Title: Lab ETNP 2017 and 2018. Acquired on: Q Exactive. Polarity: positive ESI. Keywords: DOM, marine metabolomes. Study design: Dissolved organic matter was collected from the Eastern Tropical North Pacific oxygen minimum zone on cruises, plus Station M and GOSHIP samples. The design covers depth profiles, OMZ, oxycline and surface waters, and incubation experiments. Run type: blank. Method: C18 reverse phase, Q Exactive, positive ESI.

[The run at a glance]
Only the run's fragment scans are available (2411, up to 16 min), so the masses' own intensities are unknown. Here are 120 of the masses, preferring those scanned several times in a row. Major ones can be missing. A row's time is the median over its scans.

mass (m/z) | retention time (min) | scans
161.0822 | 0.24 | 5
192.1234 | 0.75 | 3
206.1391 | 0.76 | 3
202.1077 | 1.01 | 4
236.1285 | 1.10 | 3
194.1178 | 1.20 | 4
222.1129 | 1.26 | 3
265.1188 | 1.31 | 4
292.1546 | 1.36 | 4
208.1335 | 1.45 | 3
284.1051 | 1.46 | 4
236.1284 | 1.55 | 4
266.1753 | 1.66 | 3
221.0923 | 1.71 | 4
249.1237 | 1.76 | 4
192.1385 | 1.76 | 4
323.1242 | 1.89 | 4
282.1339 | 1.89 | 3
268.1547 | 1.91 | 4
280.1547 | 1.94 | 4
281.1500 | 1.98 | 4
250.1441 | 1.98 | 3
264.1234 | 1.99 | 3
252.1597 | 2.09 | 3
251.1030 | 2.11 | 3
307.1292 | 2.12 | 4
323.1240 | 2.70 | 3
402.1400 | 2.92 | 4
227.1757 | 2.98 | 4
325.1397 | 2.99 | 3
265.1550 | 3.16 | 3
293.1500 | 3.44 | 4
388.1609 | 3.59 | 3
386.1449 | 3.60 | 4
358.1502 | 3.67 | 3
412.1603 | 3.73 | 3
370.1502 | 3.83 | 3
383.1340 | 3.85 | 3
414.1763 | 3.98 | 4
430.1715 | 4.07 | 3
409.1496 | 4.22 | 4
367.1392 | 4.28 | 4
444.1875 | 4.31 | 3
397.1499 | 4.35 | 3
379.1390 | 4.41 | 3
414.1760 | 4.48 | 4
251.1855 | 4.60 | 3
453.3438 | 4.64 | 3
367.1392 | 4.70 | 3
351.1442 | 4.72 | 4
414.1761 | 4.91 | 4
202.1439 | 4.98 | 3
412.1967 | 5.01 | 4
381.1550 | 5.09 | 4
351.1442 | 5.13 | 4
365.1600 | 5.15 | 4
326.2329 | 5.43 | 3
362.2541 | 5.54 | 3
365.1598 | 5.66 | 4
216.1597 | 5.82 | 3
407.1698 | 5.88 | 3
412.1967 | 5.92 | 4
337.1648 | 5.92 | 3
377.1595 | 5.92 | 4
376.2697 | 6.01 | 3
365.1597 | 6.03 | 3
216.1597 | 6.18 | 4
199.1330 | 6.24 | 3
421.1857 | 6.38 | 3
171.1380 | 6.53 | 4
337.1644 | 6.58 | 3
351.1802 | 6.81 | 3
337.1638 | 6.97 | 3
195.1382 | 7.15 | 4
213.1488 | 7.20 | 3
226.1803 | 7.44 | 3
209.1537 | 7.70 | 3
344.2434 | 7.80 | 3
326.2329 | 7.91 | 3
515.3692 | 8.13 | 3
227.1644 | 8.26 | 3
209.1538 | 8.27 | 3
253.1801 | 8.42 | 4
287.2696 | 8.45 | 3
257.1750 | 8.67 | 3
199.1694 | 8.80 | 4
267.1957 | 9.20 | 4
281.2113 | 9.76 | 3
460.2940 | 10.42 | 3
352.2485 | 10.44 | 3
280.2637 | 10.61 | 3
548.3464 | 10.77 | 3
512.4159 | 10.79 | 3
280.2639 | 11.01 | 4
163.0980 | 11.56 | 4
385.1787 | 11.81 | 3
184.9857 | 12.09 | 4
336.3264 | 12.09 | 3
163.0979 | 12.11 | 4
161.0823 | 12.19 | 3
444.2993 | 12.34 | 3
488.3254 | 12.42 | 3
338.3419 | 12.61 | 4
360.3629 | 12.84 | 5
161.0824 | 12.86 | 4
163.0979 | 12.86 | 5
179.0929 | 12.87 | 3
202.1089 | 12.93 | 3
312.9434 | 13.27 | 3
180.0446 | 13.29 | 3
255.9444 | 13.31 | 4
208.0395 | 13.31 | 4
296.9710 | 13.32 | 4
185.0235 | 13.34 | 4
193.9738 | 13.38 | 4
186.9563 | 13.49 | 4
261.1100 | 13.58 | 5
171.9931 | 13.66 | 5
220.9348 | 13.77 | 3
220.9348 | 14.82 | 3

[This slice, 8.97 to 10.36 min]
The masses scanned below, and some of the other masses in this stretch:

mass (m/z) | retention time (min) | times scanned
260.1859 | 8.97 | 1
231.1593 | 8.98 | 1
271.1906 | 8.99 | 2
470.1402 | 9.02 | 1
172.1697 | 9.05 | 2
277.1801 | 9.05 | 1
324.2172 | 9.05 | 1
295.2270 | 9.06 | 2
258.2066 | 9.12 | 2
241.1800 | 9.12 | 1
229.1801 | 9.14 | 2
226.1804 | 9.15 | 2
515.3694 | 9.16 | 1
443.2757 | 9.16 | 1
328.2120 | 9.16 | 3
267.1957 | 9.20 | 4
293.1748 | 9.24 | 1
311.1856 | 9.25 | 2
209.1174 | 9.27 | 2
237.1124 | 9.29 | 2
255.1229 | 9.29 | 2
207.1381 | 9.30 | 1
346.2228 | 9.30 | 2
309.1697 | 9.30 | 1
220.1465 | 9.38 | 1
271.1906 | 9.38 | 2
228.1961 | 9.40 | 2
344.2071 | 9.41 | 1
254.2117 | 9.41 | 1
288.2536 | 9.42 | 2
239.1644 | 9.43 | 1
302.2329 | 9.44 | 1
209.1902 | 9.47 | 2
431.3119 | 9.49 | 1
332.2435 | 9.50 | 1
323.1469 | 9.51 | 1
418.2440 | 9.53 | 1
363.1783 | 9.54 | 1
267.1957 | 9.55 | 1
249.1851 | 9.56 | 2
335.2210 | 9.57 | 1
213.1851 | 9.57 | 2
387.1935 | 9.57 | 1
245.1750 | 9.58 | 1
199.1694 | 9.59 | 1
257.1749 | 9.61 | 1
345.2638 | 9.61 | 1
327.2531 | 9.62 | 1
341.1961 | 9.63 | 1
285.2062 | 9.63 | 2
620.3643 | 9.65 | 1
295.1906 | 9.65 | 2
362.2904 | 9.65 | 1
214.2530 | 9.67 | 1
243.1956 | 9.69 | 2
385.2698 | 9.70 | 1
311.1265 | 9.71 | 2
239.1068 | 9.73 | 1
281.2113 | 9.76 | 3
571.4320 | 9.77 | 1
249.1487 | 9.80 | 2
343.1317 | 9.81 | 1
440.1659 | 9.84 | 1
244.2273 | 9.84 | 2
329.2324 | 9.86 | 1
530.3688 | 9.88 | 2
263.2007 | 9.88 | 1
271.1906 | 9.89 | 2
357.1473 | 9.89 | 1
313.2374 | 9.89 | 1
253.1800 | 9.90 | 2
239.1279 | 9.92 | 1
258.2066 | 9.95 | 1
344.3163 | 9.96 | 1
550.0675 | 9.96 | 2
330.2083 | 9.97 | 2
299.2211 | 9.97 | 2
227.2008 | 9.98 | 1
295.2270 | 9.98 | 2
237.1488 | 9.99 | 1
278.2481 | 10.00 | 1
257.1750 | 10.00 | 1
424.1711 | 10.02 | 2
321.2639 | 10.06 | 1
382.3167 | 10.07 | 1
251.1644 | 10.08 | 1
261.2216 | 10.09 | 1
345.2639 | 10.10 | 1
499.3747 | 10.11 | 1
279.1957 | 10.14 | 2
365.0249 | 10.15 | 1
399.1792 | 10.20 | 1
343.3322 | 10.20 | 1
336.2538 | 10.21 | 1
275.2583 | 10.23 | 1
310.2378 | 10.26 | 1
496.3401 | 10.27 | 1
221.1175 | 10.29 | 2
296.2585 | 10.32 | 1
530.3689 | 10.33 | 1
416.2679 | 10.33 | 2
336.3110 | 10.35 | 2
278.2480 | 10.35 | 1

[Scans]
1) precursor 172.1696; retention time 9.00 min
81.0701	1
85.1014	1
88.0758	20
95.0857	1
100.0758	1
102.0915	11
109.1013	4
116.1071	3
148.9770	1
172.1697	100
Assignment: C10H22NO+; most likely C10H21NO as [M+H]+. No structure assigned. (p = 1.00).
Fragment ions:
- 172.1697 C10H22NO+ precursor
- 116.1071 C6H14NO+ (C4H8 lost)
- 109.1013 C8H13+
- 102.0915 C5H12NO+ (C5H10 lost)
- 100.0758 C5H10NO+ (C5H12 lost)
- 95.0857 C7H11+
- 88.0758 C4H10NO+ (C6H12 lost)
- 85.1014 C6H13+ (C4H9NO lost)
- 81.0701 C6H9+
Chance of each structure for C10H21NO [M+H]+:
- Decanamide, CCCCCCCCCC(N)=O (0.20)
- something else (0.80)

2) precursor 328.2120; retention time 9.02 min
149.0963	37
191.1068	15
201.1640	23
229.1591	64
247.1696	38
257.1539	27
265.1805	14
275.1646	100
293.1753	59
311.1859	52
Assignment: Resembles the [M+NH4]+ spectrum of Isolactarorufin (CC1(C)CC2C(C1)C(C)(O)C13CC1(COC3=O)C2O, m/z 284.1856); the precursor differs by +C2H4O. 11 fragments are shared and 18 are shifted. So [M+NH4]+ of C17H26O5. The link is tentative.
Fragment ions:
- 311.1859 C17H27O5+ (NH3 lost)
- 293.1753 C17H25O4+ (H2O + NH3 lost)
- 275.1646 C17H23O3+ (2 H2O + NH3 lost)
- 265.1805 C16H25O3+ (CH5NO2 lost)
- 257.1539 C17H21O2+
- 247.1696 C16H23O2+
- 229.1591 C16H21O+
- 149.0963 C10H13O+

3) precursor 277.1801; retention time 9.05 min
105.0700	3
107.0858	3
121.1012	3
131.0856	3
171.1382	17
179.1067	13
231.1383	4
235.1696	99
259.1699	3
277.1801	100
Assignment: Composition C17H25O3+; not identified further. (p = 0.99).
Fragment ions:
- 277.1801 C17H25O3+ precursor
- 235.1696 C15H23O2+ (C2H2O lost)
- 179.1067 C11H15O2+ (C6H10O lost)
- 171.1382 C10H19O2+

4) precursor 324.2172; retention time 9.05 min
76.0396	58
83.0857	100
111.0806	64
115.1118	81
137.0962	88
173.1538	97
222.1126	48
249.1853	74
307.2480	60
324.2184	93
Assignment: Composition C18H30NO4+; not identified further. (p = 0.98). Class: Carboxylic acids and derivatives.
Fragment ions:
- 324.2184 C18H30NO4+ precursor
- 249.1853 C16H25O2+ (C2H5NO2 lost)
- 222.1126 C12H16NO3+
- 173.1538 C10H21O2+
- 137.0962 C9H13O+
- 115.1118 C7H15O+
- 111.0806 C7H11O+
- 83.0857 C6H11+
- 76.0396 C2H6NO2+

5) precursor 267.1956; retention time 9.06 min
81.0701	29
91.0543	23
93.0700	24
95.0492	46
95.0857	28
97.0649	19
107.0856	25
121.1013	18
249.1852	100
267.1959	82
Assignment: Composition C16H27O3+; not identified further. (p = 1.00).
Fragment ions:
- 267.1959 C16H27O3+ precursor
- 249.1852 C16H25O2+ (H2O lost)
- 121.1013 C9H13+
- 107.0856 C8H11+
- 97.0649 C6H9O+
- 95.0857 C7H11+
- 95.0492 C6H7O+
- 93.0700 C7H9+
- 91.0543 C7H7+
- 81.0701 C6H9+

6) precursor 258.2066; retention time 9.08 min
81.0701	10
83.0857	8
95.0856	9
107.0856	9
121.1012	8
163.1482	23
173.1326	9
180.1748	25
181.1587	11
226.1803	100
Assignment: Composition C14H28NO3+; not identified further. (p = 1.00).
Fragment ions:
- 226.1803 C13H24NO2+ (CH4O lost)
- 181.1587 C12H21O+ (C2H7NO2 lost)
- 180.1748 C12H22N+ (C2H6O3 lost)
- 173.1326 C13H17+
- 163.1482 C12H19+
- 121.1012 C9H13+
- 107.0856 C8H11+
- 95.0856 C7H11+
- 83.0857 C6H11+
- 81.0701 C6H9+

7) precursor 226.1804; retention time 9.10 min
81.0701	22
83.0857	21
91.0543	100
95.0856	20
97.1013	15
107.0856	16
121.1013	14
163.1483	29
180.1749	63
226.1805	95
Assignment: Composition C13H24NO2+; not identified further. (p = 1.00).
Fragment ions:
- 226.1805 C13H24NO2+ precursor
- 180.1749 C12H22N+ (CH2O2 lost)
- 163.1483 C12H19+ (CH5NO2 lost)
- 121.1013 C9H13+
- 107.0856 C8H11+
- 97.1013 C7H13+
- 95.0856 C7H11+
- 91.0543 C7H7+
- 83.0857 C6H11+
- 81.0701 C6H9+

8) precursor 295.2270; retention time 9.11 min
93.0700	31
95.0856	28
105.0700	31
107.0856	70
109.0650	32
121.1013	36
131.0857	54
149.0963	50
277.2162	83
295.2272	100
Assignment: Composition C18H31O3+; not identified further. (p = 1.00).
Fragment ions:
- 295.2272 C18H31O3+ precursor
- 277.2162 C18H29O2+ (H2O lost)
- 149.0963 C10H13O+
- 131.0857 C10H11+
- 121.1013 C9H13+
- 109.0650 C7H9O+
- 107.0856 C8H11+
- 105.0700 C8H9+
- 95.0856 C7H11+
- 93.0700 C7H9+

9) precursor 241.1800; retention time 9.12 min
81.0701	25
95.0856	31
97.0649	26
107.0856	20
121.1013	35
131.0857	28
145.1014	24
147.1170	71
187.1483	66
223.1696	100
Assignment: Tentatively the lipid FA 14:2;O (C14H24O3, [M+H]+). (p = 0.51).
Fragment ions:
- 223.1696 C14H23O2+ (H2O lost)
- 187.1483 C14H19+ (3 H2O lost)
- 147.1170 C11H15+
- 145.1014 C11H13+
- 131.0857 C10H11+
- 121.1013 C9H13+
- 107.0856 C8H11+
- 97.0649 C6H9O+
- 95.0856 C7H11+
- 81.0701 C6H9+

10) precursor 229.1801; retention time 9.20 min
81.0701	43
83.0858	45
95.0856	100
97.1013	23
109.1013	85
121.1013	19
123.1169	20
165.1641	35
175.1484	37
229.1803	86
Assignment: Level 3: related to the [M+H-H2O]+ ion of Brassylic acid, O=C(O)CCCCCCCCCCCC(=O)O, with +H2 (+2.0157 Da). 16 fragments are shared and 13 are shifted. Ion formula C13H25O3+. Probably two more hydrogens (a reduced form); the site is not known. The formula is firmer than the structure.
Fragment ions:
- 229.1803 C13H25O3+ precursor
- 175.1484 C13H19+ (3 H2O lost)
- 165.1641 C12H21+ (CH2O2 + H2O lost)
- 123.1169 C9H15+
- 121.1013 C9H13+
- 109.1013 C8H13+
- 97.1013 C7H13+
- 95.0856 C7H11+
- 83.0858 C6H11+
- 81.0701 C6H9+

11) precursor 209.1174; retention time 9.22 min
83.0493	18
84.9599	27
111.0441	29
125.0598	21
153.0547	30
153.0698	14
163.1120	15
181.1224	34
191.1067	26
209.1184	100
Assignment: Composition C12H17O3+; not identified further. (p = 0.99).
Fragment ions:
- 209.1184 C12H17O3+ precursor
- 191.1067 C12H15O2+ (H2O lost)
- 181.1224 C11H17O2+ (CO lost)
- 163.1120 C11H15O+ (CH2O2 lost)
- 153.0547 C8H9O3+ (C4H8 lost)
- 125.0598 C7H9O2+ (C5H8O lost)
- 111.0441 C6H7O2+ (C6H10O lost)
- 83.0493 C5H7O+

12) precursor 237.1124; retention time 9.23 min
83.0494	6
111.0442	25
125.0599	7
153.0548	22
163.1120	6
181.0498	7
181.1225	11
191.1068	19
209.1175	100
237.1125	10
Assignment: Composition C13H17O4+; not identified further. (p = 0.99).
Fragment ions:
- 237.1125 C13H17O4+ precursor
- 209.1175 C12H17O3+ (CO lost)
- 191.1068 C12H15O2+ (CH2O2 lost)
- 181.1225 C11H17O2+ (C2O2 lost)
- 181.0498 C9H9O4+ (C4H8 lost)
- 163.1120 C11H15O+ (C2H2O3 lost)
- 153.0548 C8H9O3+ (C5H8O lost)
- 125.0599 C7H9O2+
- 111.0442 C6H7O2+
- 83.0494 C5H7O+

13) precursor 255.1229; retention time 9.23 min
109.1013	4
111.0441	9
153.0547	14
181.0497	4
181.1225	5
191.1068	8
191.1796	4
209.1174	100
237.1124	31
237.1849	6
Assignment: Composition C13H19O5+; not identified further. (p = 1.00).
Fragment ions:
- 237.1124 C13H17O4+ (H2O lost)
- 209.1174 C12H17O3+ (CH2O2 lost)
- 191.1068 C12H15O2+ (CH2O2 + H2O lost)
- 181.1225 C11H17O2+ (C2H2O3 lost)
- 181.0497 C9H9O4+ (C4H10O lost)
- 153.0547 C8H9O3+
- 111.0441 C6H7O2+
- 109.1013 C8H13+

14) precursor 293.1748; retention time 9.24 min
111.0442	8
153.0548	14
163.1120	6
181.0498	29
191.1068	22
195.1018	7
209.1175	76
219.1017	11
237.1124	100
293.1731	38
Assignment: This mass peaks at the same time as that of scan 2, and the two masses fit one molecule, C17H26O5, as [M+NH4]+ there and [M+H-H2O]+ here. So this ion is probably C17H25O4+.
Fragment ions:
- 293.1731 C17H25O4+ precursor
- 237.1124 C13H17O4+ (C4H8 lost)
- 219.1017 C13H15O3+ (C4H10O lost)
- 209.1175 C12H17O3+ (C5H8O lost)
- 195.1018 C11H15O3+ (C6H10O lost)
- 191.1068 C12H15O2+
- 181.0498 C9H9O4+
- 163.1120 C11H15O+
- 153.0548 C8H9O3+
- 111.0442 C6H7O2+

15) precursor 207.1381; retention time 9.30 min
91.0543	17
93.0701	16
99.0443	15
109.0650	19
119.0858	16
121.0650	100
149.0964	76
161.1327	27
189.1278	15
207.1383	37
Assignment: Composition C13H19O2+; not identified further. (p = 0.99).
Fragment ions:
- 207.1383 C13H19O2+ precursor
- 189.1278 C13H17O+ (H2O lost)
- 161.1327 C12H17+ (CH2O2 lost)
- 149.0964 C10H13O+ (C3H6O lost)
- 121.0650 C8H9O+ (C5H10O lost)
- 119.0858 C9H11+ (C4H8O2 lost)
- 109.0650 C7H9O+ (C6H10O lost)
- 99.0443 C5H7O2+
- 93.0701 C7H9+
- 91.0543 C7H7+

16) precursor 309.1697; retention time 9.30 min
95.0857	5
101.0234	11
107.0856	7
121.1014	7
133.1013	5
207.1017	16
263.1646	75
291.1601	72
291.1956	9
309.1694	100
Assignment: C17H25O5+; most likely C17H24O5 as [M+H]+. No structure assigned. (p = 0.90).
Fragment ions:
- 309.1694 C17H25O5+ precursor
- 291.1601 C17H23O4+ (H2O lost)
- 263.1646 C16H23O3+ (CH2O2 lost)
- 207.1017 C12H15O3+
- 133.1013 C10H13+
- 121.1014 C9H13+
- 107.0856 C8H11+
- 101.0234 C4H5O3+
- 95.0857 C7H11+

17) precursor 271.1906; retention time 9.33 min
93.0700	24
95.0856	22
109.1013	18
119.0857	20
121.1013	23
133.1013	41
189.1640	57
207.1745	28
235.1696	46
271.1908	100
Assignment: Composition C15H27O4+; not identified further. (p = 1.00).
Fragment ions:
- 271.1908 C15H27O4+ precursor
- 235.1696 C15H23O2+ (2 H2O lost)
- 207.1745 C14H23O+ (CH2O2 + H2O lost)
- 189.1640 C14H21+
- 133.1013 C10H13+
- 121.1013 C9H13+
- 119.0857 C9H11+
- 109.1013 C8H13+
- 95.0856 C7H11+
- 93.0700 C7H9+

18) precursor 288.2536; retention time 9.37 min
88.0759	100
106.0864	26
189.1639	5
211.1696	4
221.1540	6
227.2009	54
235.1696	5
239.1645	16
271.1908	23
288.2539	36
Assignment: C16H34NO3+; most likely C16H33NO3 as [M+H]+. No structure assigned. (p = 0.99). Class: Fatty Acyls.
Fragment ions:
- 288.2539 C16H34NO3+ precursor
- 227.2009 C14H27O2+ (C2H7NO lost)
- 211.1696 C13H23O2+
- 189.1639 C14H21+
- 106.0864 C4H12NO2+
- 88.0759 C4H10NO+

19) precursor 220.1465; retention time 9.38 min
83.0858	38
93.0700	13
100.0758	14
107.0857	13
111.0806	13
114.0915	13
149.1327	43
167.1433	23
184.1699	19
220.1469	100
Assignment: Best ion formula, uncertain: C11H23ClNO+. (p = 0.78).
Fragment ions:
- 220.1469 C11H23ClNO+ precursor
- 184.1699 C11H22NO+ (HCl lost)
- 114.0915 C6H12NO+
- 111.0806 C7H11O+
- 107.0857 C8H11+
- 100.0758 C5H10NO+
- 93.0700 C7H9+
- 83.0858 C6H11+

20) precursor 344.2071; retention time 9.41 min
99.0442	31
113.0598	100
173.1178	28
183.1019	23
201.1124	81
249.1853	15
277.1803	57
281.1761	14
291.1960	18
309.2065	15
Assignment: Best ion formula, uncertain: C17H30NO6+. (p = 0.65).
Fragment ions:
- 249.1853 C16H25O2+ (CH5NO4 lost)
- 201.1124 C10H17O4+
- 183.1019 C10H15O3+
- 173.1178 C9H17O3+
- 113.0598 C6H9O2+
- 99.0442 C5H7O2+

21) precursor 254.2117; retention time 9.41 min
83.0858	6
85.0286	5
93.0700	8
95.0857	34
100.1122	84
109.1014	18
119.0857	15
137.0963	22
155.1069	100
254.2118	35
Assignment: Composition C15H28NO2+; not identified further. (p = 0.99).
Fragment ions:
- 254.2118 C15H28NO2+ precursor
- 155.1069 C9H15O2+ (C6H13N lost)
- 137.0963 C9H13O+
- 119.0857 C9H11+
- 109.1014 C8H13+
- 100.1122 C6H14N+
- 95.0857 C7H11+
- 93.0700 C7H9+
- 85.0286 C4H5O2+
- 83.0858 C6H11+

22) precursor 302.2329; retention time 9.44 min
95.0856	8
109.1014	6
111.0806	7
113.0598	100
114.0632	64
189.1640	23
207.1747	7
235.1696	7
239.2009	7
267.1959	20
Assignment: C16H32NO4+; most likely C16H28O4 as [M+NH4]+. No structure assigned. (p = 0.83).
Fragment ions:
- 267.1959 C16H27O3+ (H2O + NH3 lost)
- 239.2009 C15H27O2+ (CH5NO2 lost)
- 235.1696 C15H23O2+
- 207.1747 C14H23O+
- 189.1640 C14H21+
- 113.0598 C6H9O2+
- 111.0806 C7H11O+
- 109.1014 C8H13+
- 95.0856 C7H11+

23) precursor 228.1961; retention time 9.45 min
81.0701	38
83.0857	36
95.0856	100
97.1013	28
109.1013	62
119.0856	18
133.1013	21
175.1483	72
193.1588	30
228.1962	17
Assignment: Composition C13H26NO2+; not identified further. (p = 1.00).
Fragment ions:
- 228.1962 C13H26NO2+ precursor
- 193.1588 C13H21O+ (H2O + NH3 lost)
- 175.1483 C13H19+ (2 H2O + NH3 lost)
- 133.1013 C10H13+
- 119.0856 C9H11+
- 109.1013 C8H13+
- 97.1013 C7H13+
- 95.0856 C7H11+
- 83.0857 C6H11+
- 81.0701 C6H9+

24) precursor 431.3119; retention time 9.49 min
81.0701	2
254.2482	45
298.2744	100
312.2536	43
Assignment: C22H43N2O6+; most likely C22H42N2O6 as [M+H]+. No structure assigned. (p = 0.86).
Fragment ions:
- 312.2536 C18H34NO3+
- 298.2744 C18H36NO2+
- 254.2482 C16H32NO+
Chance of each structure for C22H42N2O6 [M+H]+:
- CCCCCCCCCCCCCC(=O)N(CCO)CCN(CC(=O)O)CC(=O)O (0.58)
- something else (0.42)

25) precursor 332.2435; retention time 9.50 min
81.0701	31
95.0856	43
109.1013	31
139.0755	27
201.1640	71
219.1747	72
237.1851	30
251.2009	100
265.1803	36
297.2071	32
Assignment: Composition C17H34NO5+; not identified further. (p = 1.00).
Fragment ions:
- 297.2071 C17H29O4+ (H2O + NH3 lost)
- 265.1803 C16H25O3+
- 251.2009 C16H27O2+
- 237.1851 C15H25O2+
- 219.1747 C15H23O+
- 201.1640 C15H21+
- 139.0755 C8H11O2+
- 109.1013 C8H13+
- 95.0856 C7H11+
- 81.0701 C6H9+

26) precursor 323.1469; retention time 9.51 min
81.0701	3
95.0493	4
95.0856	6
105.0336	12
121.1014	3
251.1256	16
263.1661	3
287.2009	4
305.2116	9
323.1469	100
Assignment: C15H24NaO6+; most likely C15H24O6 as [M+Na]+. No structure assigned. (p = 0.76).
Fragment ions:
- 323.1469 C15H24NaO6+ precursor
- 251.1256 C12H20NaO4+ (C3H4O2 lost)
- 121.1014 C9H13+
- 105.0336 C7H5O+
- 95.0856 C7H11+
- 95.0493 C6H7O+
- 81.0701 C6H9+

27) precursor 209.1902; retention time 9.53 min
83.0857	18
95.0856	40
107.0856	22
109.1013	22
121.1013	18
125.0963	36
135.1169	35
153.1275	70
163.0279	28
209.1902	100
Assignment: Composition C14H25O+; not identified further. (p = 1.00).
Fragment ions:
- 209.1902 C14H25O+ precursor
- 153.1275 C10H17O+ (C4H8 lost)
- 135.1169 C10H15+ (C4H10O lost)
- 125.0963 C8H13O+ (C6H12 lost)
- 121.1013 C9H13+ (C5H12O lost)
- 109.1013 C8H13+
- 107.0856 C8H11+
- 95.0856 C7H11+
- 83.0857 C6H11+

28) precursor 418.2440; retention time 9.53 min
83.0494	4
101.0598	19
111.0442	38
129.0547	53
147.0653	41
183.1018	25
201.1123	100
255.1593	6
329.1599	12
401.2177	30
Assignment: Formula C20H32O8, ion [M+NH4]+. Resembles (AA-BD)2 cylic (O=C1CCCCC(=O)OCCCCOC(=O)CCCCC(=O)OCCCCO1) but not peak for peak; possibly an isomer.
Fragment ions:
- 401.2177 C20H33O8+ (NH3 lost)
- 255.1593 C14H23O4+
- 201.1123 C10H17O4+
- 183.1018 C10H15O3+
- 147.0653 C6H11O4+
- 129.0547 C6H9O3+
- 111.0442 C6H7O2+
- 101.0598 C5H9O2+
- 83.0494 C5H7O+

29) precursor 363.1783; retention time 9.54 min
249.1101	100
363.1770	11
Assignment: Composition C18H28NaO6+; not identified further. (p = 0.94).
Fragment ions:
- 363.1770 C18H28NaO6+ precursor
- 249.1101 C12H18NaO4+

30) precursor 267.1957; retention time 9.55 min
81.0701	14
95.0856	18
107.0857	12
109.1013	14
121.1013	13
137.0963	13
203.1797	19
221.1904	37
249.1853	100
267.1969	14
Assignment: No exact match. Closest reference: FA 18:2;O ([M+H]+ 297.2424), shifted by -30.0470 (-C2H6). (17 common, 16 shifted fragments) Formula C16H26O3, [M+H]+. Treat the relationship as a lead only.
Fragment ions:
- 267.1969 C16H27O3+ precursor
- 249.1853 C16H25O2+ (H2O lost)
- 221.1904 C15H25O+ (CH2O2 lost)
- 203.1797 C15H23+ (CH2O2 + H2O lost)
- 137.0963 C9H13O+
- 121.1013 C9H13+
- 109.1013 C8H13+
- 107.0857 C8H11+
- 95.0856 C7H11+
- 81.0701 C6H9+

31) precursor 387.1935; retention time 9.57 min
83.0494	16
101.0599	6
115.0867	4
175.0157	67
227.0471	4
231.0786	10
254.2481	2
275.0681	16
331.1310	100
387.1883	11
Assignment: C21H27N2O5+; most likely C21H26N2O5 as [M+H]+. No structure assigned.

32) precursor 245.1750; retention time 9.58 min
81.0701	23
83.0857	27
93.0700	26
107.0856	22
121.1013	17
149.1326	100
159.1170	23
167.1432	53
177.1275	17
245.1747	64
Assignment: Level 3: related to the [M+H]+ ion of Dodecanedioic acid, O=C(O)CCCCCCCCCCC(=O)O, with +CH2 (+14.0157 Da). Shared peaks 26, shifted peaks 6. Ion C13H25O4+, neutral C13H24O4. Suggests one more CH2 (methylated form or homolog). The scaffold is a hypothesis.
Fragment ions:
- 245.1747 C13H25O4+ precursor
- 177.1275 C12H17O+
- 167.1432 C11H19O+ (C2H6O3 lost)
- 159.1170 C12H15+
- 149.1326 C11H17+
- 121.1013 C9H13+
- 107.0856 C8H11+
- 93.0700 C7H9+
- 83.0857 C6H11+
- 81.0701 C6H9+

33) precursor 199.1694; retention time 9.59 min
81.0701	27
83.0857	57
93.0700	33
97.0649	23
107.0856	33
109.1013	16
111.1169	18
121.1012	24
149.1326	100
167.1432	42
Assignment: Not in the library, but it fragments like FA 14:1 methyl ester offset by -42.0470 = -C3H6. (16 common, 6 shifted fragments) Formula C12H22O2, [M+H]+. Most simply C3H6 fewer (shorter chain), position undetermined. The scaffold is a hypothesis.
Fragment ions:
- 167.1432 C11H19O+ (CH4O lost)
- 149.1326 C11H17+
- 121.1012 C9H13+
- 111.1169 C8H15+ (C4H8O2 lost)
- 109.1013 C8H13+ (C4H10O2 lost)
- 107.0856 C8H11+
- 97.0649 C6H9O+
- 93.0700 C7H9+
- 83.0857 C6H11+
- 81.0701 C6H9+

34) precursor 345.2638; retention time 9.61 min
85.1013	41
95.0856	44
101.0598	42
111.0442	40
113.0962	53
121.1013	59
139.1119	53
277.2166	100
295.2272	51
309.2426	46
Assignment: Tentatively the lipid FA 18:1;O3 methyl ester (C19H36O5, [M+H]+). (p = 0.52).
Fragment ions:
- 309.2426 C19H33O3+ (2 H2O lost)
- 295.2272 C18H31O3+
- 277.2166 C18H29O2+
- 139.1119 C9H15O+
- 121.1013 C9H13+
- 113.0962 C7H13O+
- 111.0442 C6H7O2+
- 101.0598 C5H9O2+
- 95.0856 C7H11+
- 85.1013 C6H13+

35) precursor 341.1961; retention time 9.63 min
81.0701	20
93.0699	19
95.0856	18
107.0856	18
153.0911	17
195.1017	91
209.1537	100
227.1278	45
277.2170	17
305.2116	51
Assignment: C18H29O6+; most likely C18H28O6 as [M+H]+. No structure assigned. (p = 0.87).
Fragment ions:
- 227.1278 C12H19O4+
- 209.1537 C13H21O2+
- 195.1017 C11H15O3+
- 153.0911 C9H13O2+
- 107.0856 C8H11+
- 95.0856 C7H11+
- 93.0699 C7H9+
- 81.0701 C6H9+

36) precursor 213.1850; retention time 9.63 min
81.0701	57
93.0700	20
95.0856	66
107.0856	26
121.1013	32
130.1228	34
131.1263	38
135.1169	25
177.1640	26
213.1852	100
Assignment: C13H25O2+; most likely C13H24O2 as [M+H]+. No structure assigned. (p = 0.89).
Fragment ions:
- 213.1852 C13H25O2+ precursor
- 177.1640 C13H21+ (2 H2O lost)
- 135.1169 C10H15+
- 107.0856 C8H11+
- 95.0856 C7H11+
- 93.0700 C7H9+
- 81.0701 C6H9+

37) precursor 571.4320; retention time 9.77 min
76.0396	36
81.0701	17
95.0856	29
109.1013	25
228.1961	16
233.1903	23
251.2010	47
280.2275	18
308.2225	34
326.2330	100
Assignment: C31H59N2O7+; most likely C31H55NO7 as [M+NH4]+. No structure assigned. (p = 0.98).
Fragment ions:
- 326.2330 C18H32NO4+
- 308.2225 C18H30NO3+
- 280.2275 C17H30NO2+
- 251.2010 C16H27O2+
- 233.1903 C16H25O+
- 228.1961 C13H26NO2+
- 109.1013 C8H13+
- 95.0856 C7H11+
- 81.0701 C6H9+
- 76.0396 C2H6NO2+

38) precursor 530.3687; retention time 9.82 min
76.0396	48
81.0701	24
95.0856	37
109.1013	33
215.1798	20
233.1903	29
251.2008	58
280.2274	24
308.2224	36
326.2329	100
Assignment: C28H52NO8+; most likely C28H51NO8 as [M+H]+. No structure assigned. (p = 0.97).
Fragment ions:
- 326.2329 C18H32NO4+
- 308.2224 C18H30NO3+
- 280.2274 C17H30NO2+
- 251.2008 C16H27O2+
- 233.1903 C16H25O+
- 215.1798 C16H23+
- 109.1013 C8H13+
- 95.0856 C7H11+
- 81.0701 C6H9+
- 76.0396 C2H6NO2+

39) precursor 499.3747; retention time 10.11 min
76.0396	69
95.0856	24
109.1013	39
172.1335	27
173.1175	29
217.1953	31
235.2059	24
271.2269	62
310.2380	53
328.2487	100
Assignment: Composition C27H51N2O6+; not identified further. (p = 0.98).
Fragment ions:
- 328.2487 C18H34NO4+
- 310.2380 C18H32NO3+
- 271.2269 C16H31O3+
- 235.2059 C16H27O+
- 217.1953 C16H25+
- 173.1175 C9H17O3+
- 172.1335 C9H18NO2+
- 109.1013 C8H13+
- 95.0856 C7H11+
- 76.0396 C2H6NO2+

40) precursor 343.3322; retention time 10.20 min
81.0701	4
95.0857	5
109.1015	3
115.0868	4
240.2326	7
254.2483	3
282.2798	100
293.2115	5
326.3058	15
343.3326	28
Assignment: C20H43N2O2+; most likely C20H42N2O2 as [M+H]+. No structure assigned. (p = 0.97).
Fragment ions:
- 343.3326 C20H43N2O2+ precursor
- 326.3058 C20H40NO2+ (NH3 lost)
- 282.2798 C18H36NO+ (C2H7NO lost)
- 240.2326 C15H30NO+
- 115.0868 C5H11N2O+
- 95.0857 C7H11+
- 81.0701 C6H9+

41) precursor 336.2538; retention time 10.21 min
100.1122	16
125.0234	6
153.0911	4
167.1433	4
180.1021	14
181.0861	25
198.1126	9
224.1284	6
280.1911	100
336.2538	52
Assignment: C20H34NO3+; most likely C20H33NO3 as [M+H]+. No structure assigned. (p = 0.97).
Fragment ions:
- 336.2538 C20H34NO3+ precursor
- 280.1911 C16H26NO3+ (C4H8 lost)
- 224.1284 C12H18NO3+
- 198.1126 C10H16NO3+
- 181.0861 C10H13O3+
- 180.1021 C10H14NO2+
- 125.0234 C6H5O3+
- 100.1122 C6H14N+

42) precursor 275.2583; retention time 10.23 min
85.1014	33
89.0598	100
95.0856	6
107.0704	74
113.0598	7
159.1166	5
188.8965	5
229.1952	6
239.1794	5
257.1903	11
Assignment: Tentatively 2-(2-dodecoxyethoxy)ethanol, CCCCCCCCCCCCOCCOCCO or a related isomer (C16H34O3, [M+H]+). (p = 0.52).
Fragment ions:
- 107.0704 C4H11O3+
- 95.0856 C7H11+
- 85.1014 C6H13+
Chance of each structure for C16H34O3 [M+H]+:
- 2-(2-dodecoxyethoxy)ethanol, CCCCCCCCCCCCOCCOCCO (0.42)
- something else (0.58)

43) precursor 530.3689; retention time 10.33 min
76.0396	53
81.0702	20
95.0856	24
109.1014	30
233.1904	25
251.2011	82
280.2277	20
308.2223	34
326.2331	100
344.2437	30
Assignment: C28H52NO8+; most likely C28H51NO8 as [M+H]+. No structure assigned. (p = 0.96). Class: Carboxylic acids and derivatives.
Fragment ions:
- 344.2437 C18H34NO5+
- 326.2331 C18H32NO4+
- 308.2223 C18H30NO3+
- 280.2277 C17H30NO2+
- 251.2011 C16H27O2+
- 233.1904 C16H25O+
- 109.1014 C8H13+
- 95.0856 C7H11+
- 81.0702 C6H9+
- 76.0396 C2H6NO2+

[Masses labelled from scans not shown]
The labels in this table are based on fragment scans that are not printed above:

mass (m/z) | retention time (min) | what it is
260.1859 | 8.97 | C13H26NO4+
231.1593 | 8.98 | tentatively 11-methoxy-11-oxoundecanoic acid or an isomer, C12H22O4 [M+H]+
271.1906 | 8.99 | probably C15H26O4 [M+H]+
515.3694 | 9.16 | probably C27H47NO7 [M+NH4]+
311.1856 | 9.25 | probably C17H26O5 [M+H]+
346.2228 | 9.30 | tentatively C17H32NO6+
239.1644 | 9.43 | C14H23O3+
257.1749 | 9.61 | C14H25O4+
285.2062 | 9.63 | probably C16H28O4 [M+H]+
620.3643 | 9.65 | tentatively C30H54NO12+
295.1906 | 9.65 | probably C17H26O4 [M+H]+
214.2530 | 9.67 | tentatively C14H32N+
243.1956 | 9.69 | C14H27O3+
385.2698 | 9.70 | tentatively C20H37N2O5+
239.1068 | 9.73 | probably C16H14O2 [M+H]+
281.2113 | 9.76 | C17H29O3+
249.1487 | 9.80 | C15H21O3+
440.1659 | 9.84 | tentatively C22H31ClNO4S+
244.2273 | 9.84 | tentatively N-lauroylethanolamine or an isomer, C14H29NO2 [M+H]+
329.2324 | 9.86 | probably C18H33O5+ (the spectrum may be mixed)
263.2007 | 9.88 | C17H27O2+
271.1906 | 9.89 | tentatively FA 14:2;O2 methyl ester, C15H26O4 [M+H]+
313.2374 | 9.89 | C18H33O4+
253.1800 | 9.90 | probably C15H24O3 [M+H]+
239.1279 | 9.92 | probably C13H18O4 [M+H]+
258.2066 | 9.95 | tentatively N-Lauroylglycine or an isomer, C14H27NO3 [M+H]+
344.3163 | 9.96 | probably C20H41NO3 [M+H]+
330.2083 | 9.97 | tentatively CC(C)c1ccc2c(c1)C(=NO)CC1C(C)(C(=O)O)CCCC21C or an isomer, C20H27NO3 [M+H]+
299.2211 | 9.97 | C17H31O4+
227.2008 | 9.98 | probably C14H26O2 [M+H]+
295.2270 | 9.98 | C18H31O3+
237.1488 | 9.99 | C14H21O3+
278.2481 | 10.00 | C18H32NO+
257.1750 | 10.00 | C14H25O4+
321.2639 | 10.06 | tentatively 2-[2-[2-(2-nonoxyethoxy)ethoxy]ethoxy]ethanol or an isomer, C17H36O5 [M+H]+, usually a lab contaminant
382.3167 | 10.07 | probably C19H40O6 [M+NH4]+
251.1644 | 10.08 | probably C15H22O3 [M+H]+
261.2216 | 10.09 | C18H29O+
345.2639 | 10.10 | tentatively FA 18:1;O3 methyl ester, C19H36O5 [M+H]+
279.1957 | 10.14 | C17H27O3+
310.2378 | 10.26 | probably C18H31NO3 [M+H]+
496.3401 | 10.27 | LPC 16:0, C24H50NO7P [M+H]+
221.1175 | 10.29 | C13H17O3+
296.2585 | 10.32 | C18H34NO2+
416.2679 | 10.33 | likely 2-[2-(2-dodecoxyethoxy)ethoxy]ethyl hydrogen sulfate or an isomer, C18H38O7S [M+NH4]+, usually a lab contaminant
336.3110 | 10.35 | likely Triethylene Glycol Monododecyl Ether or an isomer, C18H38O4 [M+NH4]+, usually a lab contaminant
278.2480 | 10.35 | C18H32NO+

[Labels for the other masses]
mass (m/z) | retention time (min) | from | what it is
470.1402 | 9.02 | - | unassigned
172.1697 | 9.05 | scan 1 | probably C10H21NO [M+H]+
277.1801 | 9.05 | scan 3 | C17H25O3+
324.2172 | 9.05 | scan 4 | C18H30NO4+
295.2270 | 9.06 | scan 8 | C18H31O3+
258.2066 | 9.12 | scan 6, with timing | probably [M+NH4]+ of the molecule that gives 241.1800 (tentatively FA 14:2;O)
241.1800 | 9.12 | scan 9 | tentatively FA 14:2;O, C14H24O3 [M+H]+
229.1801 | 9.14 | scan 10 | C13H25O3+
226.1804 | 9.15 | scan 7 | C13H24NO2+
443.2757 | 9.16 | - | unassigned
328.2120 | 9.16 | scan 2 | probably C17H26O5 [M+NH4]+
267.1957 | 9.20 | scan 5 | C16H27O3+
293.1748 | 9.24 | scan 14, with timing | probably [M+H-H2O]+ of the molecule that gives 328.2120 (C17H26O5)
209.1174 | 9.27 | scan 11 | C12H17O3+
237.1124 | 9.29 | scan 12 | C13H17O4+
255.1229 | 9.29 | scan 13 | C13H19O5+
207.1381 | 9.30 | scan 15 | C13H19O2+
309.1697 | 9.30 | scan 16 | probably C17H24O5 [M+H]+
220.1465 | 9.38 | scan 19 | tentatively C11H23ClNO+
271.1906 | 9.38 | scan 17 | C15H27O4+
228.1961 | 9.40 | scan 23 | C13H26NO2+
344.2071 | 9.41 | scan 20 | tentatively C17H30NO6+
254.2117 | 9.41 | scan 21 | C15H28NO2+
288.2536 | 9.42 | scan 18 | probably C16H33NO3 [M+H]+
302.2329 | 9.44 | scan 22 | probably C16H28O4 [M+NH4]+
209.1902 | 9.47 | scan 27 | C14H25O+
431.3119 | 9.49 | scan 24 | probably C22H42N2O6 [M+H]+
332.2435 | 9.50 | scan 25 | C17H34NO5+
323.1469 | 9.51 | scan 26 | probably C15H24O6 [M+Na]+
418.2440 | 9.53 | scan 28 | tentatively (AA-BD)2 cylic or an isomer, C20H32O8 [M+NH4]+, usually a lab contaminant
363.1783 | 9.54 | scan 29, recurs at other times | C18H28NaO6+ (perhaps background, or a peak's tail)
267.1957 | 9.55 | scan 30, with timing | probably [M+H-H2O]+ of the molecule that gives 285.2062 (C16H28O4)
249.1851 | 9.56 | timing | probably [M+H-2H2O]+ of the molecule that gives 285.2062 (C16H28O4)
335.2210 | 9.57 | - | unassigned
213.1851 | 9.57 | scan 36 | probably C13H24O2 [M+H]+
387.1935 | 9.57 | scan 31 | probably C21H26N2O5 [M+H]+
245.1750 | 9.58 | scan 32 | probably C13H24O4 [M+H]+
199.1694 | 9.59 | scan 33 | probably C12H22O2 [M+H]+
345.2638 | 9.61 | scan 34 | tentatively FA 18:1;O3 methyl ester, C19H36O5 [M+H]+
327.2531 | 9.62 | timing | probably [M+H-H2O]+ of the molecule that gives 345.2638 (tentatively FA 18:1;O3 methyl ester)
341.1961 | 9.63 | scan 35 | probably C18H28O6 [M+H]+
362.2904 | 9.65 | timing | probably [M+NH4]+ of the molecule that gives 345.2638 (tentatively FA 18:1;O3 methyl ester)
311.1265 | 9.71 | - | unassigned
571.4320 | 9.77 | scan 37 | probably C31H55NO7 [M+NH4]+
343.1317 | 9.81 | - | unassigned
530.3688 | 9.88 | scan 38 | probably C28H51NO8 [M+H]+
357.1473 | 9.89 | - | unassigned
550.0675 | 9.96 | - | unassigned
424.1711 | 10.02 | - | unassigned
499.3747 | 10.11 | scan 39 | C27H51N2O6+
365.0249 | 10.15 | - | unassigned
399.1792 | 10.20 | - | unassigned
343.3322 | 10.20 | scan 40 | probably C20H42N2O2 [M+H]+
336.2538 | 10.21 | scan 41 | probably C20H33NO3 [M+H]+
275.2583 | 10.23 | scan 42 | tentatively 2-(2-dodecoxyethoxy)ethanol or an isomer, C16H34O3 [M+H]+, usually a lab contaminant
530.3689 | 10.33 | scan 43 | probably C28H51NO8 [M+H]+

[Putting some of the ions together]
- At 9.12 min, 2 masses probably come from one molecule, tentatively FA 14:2;O (C14H24O3): 241.1800 [M+H]+ and 258.2066 [M+NH4]+.
- At 9.16 min, 2 masses probably come from one molecule, C17H26O5: 328.2120 [M+NH4]+ and 293.1748 [M+H-H2O]+.
- At 9.61 min, 3 masses probably come from one molecule, tentatively FA 18:1;O3 methyl ester (C19H36O5): 345.2638 [M+H]+, 362.2904 [M+NH4]+ and 327.2531 [M+H-H2O]+.
- At 9.63 min, 3 masses probably come from one molecule, C16H28O4: 285.2062 [M+H]+, 267.1957 [M+H-H2O]+ and 249.1851 [M+H-2H2O]+.